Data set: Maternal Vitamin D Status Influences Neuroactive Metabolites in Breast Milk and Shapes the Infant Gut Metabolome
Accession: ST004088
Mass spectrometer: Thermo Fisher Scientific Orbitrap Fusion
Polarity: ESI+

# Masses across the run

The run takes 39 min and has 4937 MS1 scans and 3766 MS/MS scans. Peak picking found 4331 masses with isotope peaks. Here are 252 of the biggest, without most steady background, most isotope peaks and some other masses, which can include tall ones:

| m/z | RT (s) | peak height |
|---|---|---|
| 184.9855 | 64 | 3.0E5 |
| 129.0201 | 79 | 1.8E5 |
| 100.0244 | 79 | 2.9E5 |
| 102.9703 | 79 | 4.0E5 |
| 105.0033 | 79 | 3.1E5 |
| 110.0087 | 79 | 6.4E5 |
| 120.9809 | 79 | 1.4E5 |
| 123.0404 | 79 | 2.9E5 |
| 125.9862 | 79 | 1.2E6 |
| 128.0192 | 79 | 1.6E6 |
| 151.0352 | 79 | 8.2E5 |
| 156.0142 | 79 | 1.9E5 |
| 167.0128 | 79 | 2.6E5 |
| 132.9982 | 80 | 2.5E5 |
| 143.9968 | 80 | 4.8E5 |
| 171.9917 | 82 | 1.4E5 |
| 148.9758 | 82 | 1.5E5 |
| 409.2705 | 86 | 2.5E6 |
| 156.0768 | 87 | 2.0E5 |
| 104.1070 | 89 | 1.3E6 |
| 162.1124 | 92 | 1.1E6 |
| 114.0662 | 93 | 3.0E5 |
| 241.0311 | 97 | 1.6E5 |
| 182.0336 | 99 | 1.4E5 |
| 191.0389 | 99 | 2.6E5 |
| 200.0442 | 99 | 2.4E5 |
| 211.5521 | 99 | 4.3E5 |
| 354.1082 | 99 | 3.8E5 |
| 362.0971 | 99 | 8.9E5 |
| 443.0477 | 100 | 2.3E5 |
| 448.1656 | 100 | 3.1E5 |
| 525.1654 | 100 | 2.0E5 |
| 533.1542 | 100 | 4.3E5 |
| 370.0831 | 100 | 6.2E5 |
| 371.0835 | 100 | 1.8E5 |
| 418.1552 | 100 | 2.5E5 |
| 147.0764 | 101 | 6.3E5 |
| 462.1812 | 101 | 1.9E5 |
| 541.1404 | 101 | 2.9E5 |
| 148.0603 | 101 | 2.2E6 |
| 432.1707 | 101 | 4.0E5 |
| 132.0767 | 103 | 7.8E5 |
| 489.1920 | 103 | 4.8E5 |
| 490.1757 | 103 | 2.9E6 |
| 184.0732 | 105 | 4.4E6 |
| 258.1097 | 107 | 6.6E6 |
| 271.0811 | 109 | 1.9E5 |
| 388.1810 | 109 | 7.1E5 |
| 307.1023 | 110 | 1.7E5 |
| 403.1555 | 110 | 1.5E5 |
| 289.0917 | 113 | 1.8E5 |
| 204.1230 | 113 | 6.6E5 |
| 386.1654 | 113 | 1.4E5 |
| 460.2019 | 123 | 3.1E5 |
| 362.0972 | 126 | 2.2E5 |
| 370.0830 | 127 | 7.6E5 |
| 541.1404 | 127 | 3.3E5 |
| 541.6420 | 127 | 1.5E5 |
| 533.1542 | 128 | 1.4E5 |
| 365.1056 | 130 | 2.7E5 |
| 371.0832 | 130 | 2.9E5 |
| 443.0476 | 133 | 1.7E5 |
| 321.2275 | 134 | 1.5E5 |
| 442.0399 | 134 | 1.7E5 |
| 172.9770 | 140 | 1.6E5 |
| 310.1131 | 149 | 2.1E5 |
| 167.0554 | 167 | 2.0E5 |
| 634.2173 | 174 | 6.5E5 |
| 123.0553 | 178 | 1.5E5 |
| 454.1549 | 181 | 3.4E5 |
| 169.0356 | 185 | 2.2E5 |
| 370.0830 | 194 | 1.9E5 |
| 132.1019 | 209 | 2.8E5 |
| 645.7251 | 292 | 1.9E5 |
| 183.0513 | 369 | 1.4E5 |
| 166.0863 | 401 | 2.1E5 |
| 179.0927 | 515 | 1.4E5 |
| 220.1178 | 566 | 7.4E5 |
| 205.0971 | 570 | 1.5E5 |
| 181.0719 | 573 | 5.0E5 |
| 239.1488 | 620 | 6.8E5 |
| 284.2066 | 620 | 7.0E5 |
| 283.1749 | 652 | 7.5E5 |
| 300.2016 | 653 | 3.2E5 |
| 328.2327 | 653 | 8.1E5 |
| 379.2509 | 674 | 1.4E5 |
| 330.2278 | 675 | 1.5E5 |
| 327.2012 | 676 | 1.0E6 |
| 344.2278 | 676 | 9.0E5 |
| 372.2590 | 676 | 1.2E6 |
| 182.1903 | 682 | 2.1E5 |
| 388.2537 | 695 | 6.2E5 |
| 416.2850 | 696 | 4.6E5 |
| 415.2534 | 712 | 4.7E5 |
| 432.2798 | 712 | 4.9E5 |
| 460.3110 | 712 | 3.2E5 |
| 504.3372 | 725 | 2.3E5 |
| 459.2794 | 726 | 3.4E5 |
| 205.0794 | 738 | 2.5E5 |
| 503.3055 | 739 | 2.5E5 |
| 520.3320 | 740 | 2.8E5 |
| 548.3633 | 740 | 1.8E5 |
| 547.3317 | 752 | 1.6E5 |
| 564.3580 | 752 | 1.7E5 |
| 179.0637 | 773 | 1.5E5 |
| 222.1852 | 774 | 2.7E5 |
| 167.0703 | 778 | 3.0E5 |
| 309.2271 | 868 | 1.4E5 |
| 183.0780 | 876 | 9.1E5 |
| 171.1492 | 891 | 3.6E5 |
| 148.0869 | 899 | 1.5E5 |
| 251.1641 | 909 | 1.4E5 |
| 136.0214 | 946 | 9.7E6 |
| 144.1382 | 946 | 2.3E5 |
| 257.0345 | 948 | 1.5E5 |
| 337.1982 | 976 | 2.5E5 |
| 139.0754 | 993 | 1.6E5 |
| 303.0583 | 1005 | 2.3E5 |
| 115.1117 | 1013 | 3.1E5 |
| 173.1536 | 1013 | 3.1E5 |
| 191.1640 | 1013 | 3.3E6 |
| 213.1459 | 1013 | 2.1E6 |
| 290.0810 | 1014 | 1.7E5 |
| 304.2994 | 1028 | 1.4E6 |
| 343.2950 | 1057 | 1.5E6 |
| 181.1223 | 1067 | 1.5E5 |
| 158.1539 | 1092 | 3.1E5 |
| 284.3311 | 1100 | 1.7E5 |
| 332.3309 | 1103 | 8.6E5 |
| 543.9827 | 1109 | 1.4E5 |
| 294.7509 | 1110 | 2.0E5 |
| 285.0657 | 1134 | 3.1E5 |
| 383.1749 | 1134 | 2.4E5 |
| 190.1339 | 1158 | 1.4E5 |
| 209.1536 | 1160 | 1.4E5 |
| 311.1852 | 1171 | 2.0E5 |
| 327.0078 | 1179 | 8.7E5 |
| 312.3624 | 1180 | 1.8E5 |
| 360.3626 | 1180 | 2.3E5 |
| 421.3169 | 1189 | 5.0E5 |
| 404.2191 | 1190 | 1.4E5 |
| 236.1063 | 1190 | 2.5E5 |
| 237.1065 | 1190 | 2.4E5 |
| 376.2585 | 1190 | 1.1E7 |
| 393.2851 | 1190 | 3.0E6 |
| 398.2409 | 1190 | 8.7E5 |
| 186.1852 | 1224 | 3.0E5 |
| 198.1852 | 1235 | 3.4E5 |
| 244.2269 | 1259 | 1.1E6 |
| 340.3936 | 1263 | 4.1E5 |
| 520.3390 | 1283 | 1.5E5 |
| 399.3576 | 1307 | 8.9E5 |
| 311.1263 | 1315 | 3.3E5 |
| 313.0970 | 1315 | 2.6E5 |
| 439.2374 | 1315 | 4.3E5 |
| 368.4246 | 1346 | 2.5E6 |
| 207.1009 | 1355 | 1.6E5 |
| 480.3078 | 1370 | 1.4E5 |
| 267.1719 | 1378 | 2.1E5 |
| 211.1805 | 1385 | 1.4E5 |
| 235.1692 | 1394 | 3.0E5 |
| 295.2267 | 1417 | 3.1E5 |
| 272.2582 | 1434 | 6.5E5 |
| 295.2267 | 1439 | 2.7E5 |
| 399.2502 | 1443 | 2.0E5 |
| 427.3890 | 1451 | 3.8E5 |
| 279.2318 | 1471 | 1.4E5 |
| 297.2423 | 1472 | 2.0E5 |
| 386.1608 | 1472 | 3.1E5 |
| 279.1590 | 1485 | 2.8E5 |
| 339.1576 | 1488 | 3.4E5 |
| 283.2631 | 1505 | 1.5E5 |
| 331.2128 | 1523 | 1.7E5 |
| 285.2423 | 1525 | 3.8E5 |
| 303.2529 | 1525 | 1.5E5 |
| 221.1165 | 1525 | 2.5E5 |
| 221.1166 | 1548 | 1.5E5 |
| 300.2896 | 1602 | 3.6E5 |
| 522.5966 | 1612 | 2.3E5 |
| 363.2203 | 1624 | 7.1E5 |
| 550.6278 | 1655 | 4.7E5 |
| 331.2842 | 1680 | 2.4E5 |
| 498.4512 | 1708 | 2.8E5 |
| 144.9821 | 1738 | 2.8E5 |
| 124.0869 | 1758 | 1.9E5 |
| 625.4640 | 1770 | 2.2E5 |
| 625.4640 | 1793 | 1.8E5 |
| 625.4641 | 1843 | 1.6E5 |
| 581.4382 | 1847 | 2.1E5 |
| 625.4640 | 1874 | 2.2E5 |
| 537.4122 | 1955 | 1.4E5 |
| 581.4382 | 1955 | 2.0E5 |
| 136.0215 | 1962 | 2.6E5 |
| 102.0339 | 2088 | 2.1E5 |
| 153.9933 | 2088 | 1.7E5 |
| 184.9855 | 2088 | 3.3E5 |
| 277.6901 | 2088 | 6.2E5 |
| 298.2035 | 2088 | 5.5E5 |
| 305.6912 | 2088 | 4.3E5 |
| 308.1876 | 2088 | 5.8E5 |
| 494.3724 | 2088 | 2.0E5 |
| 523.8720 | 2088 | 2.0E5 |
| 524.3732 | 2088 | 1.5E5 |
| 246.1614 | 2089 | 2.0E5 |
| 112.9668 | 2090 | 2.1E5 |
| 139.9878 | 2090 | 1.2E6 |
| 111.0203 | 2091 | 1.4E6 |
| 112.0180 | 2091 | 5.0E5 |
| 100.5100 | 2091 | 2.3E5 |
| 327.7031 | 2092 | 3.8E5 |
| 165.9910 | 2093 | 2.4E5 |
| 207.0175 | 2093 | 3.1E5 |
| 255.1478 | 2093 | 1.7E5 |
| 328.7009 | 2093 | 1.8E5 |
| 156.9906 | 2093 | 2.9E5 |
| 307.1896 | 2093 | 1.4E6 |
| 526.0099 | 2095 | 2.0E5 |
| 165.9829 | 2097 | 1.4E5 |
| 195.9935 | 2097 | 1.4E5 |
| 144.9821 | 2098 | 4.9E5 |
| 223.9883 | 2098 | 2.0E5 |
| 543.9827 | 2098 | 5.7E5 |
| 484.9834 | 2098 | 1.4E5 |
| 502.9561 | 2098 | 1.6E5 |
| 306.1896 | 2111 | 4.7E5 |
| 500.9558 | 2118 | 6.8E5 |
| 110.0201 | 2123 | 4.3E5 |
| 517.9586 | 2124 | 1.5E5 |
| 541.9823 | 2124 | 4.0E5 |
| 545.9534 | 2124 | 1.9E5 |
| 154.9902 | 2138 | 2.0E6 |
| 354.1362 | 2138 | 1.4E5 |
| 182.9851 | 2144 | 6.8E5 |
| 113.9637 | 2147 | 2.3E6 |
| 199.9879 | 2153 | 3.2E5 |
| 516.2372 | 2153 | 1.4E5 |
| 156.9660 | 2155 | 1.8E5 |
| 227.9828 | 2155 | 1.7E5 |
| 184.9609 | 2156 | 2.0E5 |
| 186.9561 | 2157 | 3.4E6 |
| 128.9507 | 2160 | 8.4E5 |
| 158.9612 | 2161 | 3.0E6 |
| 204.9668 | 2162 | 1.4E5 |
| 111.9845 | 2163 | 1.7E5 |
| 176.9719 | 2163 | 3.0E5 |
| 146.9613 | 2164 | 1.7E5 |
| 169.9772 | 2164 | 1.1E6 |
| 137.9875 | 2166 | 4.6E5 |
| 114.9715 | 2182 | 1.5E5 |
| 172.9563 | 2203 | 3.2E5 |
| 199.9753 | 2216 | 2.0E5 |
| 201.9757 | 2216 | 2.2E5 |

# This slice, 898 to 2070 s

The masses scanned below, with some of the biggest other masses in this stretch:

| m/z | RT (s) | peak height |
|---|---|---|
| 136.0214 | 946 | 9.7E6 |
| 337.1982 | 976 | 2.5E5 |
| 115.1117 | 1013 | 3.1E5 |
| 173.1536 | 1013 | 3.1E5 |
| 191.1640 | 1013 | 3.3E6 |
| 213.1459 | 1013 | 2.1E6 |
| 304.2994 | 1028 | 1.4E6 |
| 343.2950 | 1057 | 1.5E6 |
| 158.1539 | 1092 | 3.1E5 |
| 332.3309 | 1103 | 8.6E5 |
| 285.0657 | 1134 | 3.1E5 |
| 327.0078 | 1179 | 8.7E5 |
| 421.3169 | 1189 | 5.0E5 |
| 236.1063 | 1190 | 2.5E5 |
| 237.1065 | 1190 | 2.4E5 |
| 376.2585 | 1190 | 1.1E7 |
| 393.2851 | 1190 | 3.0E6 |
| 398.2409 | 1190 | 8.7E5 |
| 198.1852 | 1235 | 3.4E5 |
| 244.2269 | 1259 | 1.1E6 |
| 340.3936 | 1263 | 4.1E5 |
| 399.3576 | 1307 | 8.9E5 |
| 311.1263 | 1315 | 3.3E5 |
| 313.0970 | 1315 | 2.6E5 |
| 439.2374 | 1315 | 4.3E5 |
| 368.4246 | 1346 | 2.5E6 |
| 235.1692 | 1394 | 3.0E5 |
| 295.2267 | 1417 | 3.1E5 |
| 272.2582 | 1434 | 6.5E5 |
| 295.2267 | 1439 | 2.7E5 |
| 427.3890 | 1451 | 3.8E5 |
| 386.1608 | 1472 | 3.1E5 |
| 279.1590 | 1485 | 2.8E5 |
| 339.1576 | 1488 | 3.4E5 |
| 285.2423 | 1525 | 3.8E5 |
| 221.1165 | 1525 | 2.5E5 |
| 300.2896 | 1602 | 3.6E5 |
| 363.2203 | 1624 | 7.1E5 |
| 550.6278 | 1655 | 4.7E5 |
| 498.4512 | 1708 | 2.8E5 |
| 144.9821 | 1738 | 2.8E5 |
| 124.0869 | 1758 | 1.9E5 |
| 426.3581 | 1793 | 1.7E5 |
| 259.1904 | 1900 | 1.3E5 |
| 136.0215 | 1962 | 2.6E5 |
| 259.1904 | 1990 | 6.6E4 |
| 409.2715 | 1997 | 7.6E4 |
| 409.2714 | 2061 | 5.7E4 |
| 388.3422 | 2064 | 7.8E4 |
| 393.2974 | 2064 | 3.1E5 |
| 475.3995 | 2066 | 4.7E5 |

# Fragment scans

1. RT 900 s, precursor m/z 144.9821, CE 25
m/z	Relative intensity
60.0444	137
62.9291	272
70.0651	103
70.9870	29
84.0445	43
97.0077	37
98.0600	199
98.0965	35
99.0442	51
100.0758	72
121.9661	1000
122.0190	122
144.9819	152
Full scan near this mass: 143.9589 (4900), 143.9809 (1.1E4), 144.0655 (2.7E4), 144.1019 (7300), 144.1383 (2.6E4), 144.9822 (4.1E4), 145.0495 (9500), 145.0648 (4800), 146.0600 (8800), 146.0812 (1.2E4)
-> No formula scored well. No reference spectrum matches.

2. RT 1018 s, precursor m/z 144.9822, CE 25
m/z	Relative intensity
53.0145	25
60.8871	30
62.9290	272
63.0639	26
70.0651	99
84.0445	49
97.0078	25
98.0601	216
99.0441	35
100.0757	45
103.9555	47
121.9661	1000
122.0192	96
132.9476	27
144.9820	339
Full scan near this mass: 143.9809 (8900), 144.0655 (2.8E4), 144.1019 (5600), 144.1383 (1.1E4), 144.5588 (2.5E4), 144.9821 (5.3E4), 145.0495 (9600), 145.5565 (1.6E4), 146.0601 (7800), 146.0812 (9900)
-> No formula scored well. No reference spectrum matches. The spectrum may be mixed.

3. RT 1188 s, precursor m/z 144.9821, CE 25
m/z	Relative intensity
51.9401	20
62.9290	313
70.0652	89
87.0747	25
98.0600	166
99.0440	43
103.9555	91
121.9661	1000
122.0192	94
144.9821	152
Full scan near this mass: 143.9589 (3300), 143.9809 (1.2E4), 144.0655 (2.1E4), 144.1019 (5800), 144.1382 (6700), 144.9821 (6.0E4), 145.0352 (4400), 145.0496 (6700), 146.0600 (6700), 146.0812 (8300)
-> Reads as inorganic or metal-containing ion. Estimated probability 0.80.

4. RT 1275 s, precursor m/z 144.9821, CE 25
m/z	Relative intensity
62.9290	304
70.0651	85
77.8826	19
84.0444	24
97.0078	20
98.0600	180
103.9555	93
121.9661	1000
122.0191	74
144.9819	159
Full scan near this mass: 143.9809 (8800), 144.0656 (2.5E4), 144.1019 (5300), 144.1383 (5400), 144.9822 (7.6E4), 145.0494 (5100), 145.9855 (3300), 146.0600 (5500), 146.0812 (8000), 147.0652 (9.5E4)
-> Reads as inorganic or metal-containing ion. Estimated probability 0.80.

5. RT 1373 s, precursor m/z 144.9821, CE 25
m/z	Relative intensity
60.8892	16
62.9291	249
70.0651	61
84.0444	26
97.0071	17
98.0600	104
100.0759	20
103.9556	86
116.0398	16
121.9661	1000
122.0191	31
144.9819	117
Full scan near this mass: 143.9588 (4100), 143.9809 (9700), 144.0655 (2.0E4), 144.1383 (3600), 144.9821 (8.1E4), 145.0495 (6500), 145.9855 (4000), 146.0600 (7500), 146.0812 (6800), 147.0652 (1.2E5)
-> Reads as inorganic or metal-containing ion. Estimated probability 0.80.

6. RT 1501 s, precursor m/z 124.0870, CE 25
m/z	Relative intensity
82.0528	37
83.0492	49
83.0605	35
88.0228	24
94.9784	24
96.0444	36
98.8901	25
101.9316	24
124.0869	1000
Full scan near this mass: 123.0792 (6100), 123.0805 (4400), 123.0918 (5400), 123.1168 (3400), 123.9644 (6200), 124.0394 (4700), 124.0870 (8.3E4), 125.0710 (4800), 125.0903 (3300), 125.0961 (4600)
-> Best ion formula, uncertain: C6H10N3+.

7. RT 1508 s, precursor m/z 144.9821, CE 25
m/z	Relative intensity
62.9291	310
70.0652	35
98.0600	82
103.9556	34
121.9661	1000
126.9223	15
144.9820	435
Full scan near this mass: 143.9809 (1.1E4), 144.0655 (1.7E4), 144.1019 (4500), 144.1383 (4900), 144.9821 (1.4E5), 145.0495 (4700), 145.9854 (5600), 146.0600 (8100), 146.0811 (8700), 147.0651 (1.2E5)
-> Reads as inorganic or metal-containing ion. Estimated probability 0.80.

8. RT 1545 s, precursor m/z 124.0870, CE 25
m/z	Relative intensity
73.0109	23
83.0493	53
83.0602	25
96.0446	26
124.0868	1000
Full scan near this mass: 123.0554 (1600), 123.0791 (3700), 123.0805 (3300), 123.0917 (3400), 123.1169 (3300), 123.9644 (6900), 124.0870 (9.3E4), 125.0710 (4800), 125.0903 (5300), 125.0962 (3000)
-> Best ion formula, uncertain: C6H10N3+.

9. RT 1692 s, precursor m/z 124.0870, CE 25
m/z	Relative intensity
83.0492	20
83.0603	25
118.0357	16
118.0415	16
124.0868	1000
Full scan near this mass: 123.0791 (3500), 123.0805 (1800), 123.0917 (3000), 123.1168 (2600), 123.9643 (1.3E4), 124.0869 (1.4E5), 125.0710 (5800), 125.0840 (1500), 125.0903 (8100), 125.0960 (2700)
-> The ion is C6H10N3+.

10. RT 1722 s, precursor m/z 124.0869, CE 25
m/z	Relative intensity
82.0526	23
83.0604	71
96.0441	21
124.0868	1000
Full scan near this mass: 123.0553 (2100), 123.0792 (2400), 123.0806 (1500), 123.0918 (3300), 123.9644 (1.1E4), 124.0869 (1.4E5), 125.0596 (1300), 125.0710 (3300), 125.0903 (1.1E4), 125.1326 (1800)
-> The ion is C6H10N3+. Estimated probability 1.00.
Fragment ions: 83.0604 C4H7N2+; 124.0868 C6H10N3+ (precursor)

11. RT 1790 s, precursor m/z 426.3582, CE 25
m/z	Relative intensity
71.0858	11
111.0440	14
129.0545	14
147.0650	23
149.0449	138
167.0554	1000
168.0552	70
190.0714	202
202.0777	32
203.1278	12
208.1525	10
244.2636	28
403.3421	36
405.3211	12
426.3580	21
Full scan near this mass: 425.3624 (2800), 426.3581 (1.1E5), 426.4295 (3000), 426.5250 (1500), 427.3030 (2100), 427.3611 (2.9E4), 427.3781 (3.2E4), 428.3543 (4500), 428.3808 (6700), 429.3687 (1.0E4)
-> Reads as siloxane background ion. Estimated probability 0.95.

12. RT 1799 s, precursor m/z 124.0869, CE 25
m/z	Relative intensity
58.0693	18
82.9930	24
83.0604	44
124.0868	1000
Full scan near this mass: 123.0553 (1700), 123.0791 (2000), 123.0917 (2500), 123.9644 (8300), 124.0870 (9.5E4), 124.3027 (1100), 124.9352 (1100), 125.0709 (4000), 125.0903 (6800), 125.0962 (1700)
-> The ion is C6H10N3+. Estimated probability 1.00.
Fragment ions: 83.0604 C4H7N2+; 124.0868 C6H10N3+ (precursor)

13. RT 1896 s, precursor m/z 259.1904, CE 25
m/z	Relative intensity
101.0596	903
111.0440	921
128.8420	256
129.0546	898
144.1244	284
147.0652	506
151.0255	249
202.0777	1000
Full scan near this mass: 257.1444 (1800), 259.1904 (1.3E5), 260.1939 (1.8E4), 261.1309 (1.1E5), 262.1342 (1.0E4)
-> The ion is C14H27O4+. Estimated probability 1.00.
Fragment ions: 101.0596 C5H9O2+; 111.0440 C6H7O2+; 129.0546 C6H9O3+; 147.0652 C6H11O4+

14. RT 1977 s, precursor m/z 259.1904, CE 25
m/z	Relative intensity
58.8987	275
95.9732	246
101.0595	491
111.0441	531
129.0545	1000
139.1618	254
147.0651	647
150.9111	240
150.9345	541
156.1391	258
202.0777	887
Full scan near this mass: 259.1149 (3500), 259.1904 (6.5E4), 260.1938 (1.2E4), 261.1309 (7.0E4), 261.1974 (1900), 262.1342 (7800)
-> The ion is C14H27O4+. This scan alone may not settle the call. Much of the strong signal is not assigned to this ion.

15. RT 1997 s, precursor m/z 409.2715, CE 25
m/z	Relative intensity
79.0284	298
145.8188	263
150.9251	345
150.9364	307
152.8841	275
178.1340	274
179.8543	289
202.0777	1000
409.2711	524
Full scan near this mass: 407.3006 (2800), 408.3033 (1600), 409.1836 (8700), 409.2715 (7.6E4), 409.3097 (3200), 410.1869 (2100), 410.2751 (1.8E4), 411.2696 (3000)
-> The ion is C22H42KO4+. This ion alone may not settle the call.

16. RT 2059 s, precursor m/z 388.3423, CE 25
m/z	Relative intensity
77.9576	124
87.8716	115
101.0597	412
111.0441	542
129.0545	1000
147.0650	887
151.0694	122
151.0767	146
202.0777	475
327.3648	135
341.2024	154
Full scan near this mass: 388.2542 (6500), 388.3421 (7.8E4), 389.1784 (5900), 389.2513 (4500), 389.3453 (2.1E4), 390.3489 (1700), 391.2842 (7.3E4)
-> [M+NH4]+ of C22H42O4; probably Di(2-ethylhexyl) adipate, CCCCC(CC)COC(=O)CCCCC(=O)OCC(CC)CCCC or a near isomer. Estimated probability 0.90.
Chance of each structure for C22H42O4 [M+NH4]+: Di(2-ethylhexyl) adipate, CCCCC(CC)COC(=O)CCCCC(=O)OCC(CC)CCCC 0.44; other 0.56
Fragment ions: 101.0597 C5H9O2+; 111.0441 C6H7O2+; 129.0545 C6H9O3+; 147.0650 C6H11O4+

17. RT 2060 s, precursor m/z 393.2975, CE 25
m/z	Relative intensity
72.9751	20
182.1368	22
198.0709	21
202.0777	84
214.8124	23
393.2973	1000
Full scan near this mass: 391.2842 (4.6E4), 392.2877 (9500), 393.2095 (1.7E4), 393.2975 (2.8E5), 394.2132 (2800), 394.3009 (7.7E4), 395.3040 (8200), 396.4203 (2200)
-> The ion is C22H42NaO4+. This scan alone may not settle the call.

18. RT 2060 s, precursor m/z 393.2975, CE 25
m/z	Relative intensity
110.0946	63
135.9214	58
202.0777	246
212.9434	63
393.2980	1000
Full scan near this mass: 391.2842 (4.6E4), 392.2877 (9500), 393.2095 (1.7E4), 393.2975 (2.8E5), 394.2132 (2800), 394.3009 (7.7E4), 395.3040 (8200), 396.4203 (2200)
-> The ion is C22H42NaO4+. This scan alone may not settle the call.

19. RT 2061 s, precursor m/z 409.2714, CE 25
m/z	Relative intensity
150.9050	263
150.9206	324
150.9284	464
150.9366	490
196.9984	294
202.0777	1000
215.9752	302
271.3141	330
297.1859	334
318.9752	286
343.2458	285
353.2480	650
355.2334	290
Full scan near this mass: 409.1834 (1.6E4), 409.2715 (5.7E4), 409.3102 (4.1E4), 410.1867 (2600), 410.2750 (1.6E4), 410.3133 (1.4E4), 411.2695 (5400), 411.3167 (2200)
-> The ion is C22H42KO4+. This ion alone may not settle the call.

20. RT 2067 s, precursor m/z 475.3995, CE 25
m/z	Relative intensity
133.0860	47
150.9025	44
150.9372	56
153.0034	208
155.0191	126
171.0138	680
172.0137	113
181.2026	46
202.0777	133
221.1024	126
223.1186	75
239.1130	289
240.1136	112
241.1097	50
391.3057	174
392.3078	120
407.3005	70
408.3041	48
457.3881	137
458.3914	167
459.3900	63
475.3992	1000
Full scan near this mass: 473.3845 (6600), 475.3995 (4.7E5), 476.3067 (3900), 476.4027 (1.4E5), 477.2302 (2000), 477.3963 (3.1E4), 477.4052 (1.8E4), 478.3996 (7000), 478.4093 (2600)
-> Losses from the precursor: H2O to 457.3881. Low-mass fragments fit 133.0860 C6H13O3+. No formula scored well. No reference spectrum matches.

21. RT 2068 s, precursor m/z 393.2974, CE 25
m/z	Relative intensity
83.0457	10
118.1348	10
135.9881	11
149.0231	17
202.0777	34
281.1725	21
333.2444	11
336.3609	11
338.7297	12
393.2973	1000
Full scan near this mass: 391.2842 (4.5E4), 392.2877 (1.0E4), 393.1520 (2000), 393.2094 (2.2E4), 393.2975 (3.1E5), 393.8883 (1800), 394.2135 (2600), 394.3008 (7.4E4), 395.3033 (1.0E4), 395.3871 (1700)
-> The ion is C22H42NaO4+. This scan alone may not settle the call.

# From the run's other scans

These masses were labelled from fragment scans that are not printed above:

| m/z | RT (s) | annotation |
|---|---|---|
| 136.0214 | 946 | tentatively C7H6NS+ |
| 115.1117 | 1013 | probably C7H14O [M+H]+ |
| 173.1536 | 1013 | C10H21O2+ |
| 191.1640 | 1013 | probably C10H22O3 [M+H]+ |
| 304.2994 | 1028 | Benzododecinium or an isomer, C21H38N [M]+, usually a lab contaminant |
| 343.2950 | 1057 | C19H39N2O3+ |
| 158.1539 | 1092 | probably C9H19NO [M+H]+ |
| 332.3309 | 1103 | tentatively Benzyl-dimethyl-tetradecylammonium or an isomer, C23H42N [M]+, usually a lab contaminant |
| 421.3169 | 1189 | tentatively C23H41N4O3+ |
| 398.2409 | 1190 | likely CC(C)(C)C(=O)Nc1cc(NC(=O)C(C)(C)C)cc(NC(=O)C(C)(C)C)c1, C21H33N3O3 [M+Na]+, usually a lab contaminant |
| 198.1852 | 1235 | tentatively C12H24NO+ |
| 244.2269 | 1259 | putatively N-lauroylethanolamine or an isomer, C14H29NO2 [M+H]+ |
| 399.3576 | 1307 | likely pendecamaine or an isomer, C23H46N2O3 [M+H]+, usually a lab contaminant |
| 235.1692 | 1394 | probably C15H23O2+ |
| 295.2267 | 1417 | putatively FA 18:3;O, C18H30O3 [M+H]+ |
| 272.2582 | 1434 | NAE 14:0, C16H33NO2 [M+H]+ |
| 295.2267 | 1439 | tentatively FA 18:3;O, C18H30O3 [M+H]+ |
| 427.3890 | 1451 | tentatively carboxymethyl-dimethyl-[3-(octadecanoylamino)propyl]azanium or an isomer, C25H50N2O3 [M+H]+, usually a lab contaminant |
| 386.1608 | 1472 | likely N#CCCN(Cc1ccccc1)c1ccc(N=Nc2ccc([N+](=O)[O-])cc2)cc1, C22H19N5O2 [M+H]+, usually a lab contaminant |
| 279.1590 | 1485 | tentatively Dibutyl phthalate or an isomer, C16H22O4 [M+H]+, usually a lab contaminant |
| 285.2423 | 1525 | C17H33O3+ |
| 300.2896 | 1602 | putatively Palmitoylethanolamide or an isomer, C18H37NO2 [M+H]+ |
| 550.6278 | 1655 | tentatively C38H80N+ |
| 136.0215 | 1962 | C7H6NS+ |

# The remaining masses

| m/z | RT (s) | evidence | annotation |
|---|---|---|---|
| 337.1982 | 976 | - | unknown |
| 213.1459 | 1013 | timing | probably [M+Na]+ of the molecule that gives 191.1640 (C10H22O3) |
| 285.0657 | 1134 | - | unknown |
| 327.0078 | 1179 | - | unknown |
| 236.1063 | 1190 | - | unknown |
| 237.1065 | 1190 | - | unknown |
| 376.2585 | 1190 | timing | probably [M+H]+ of the molecule that gives 398.2409 (C21H33N3O3), usually a lab contaminant |
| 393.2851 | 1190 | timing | probably [M+NH4]+ of the molecule that gives 398.2409 (C21H33N3O3), usually a lab contaminant |
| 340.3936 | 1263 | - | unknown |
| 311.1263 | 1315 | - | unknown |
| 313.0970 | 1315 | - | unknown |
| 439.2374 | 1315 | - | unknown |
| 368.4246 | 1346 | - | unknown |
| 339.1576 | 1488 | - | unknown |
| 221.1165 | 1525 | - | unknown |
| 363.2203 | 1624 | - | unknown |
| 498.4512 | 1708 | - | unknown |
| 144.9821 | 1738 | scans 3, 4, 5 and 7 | probably an inorganic or metal-containing ion |
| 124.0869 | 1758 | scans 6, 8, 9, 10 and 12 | tentatively C6H10N3+ |
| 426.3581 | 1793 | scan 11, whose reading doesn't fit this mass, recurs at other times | unknown (perhaps background, or a peak's tail) |
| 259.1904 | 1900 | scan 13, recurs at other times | C14H27O4+ (perhaps background, or a peak's tail) |
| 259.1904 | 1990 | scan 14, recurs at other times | probably C14H27O4+ (the spectrum may be mixed) (perhaps background, or a peak's tail) |
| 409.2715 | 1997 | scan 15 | probably C22H42KO4+ |
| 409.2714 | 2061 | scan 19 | probably C22H42KO4+ |
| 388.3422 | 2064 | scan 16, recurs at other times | likely Di(2-ethylhexyl) adipate or an isomer, C22H42O4 [M+NH4]+, usually a lab contaminant (perhaps background, or a peak's tail) |
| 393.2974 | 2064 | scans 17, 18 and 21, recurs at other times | probably C22H42NaO4+ (perhaps background, or a peak's tail) |
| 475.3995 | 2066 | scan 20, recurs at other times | unknown (perhaps background, or a peak's tail) |

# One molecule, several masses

- At 1013 s, 2 masses probably come from one molecule, C10H22O3: 191.1640 [M+H]+ and 213.1459 [M+Na]+.
- At 1190 s, 3 masses probably come from one molecule, likely CC(C)(C)C(=O)Nc1cc(NC(=O)C(C)(C)C)cc(NC(=O)C(C)(C)C)c1 (C21H33N3O3), usually a lab contaminant: 398.2409 [M+Na]+, 376.2585 [M+H]+ and 393.2851 [M+NH4]+.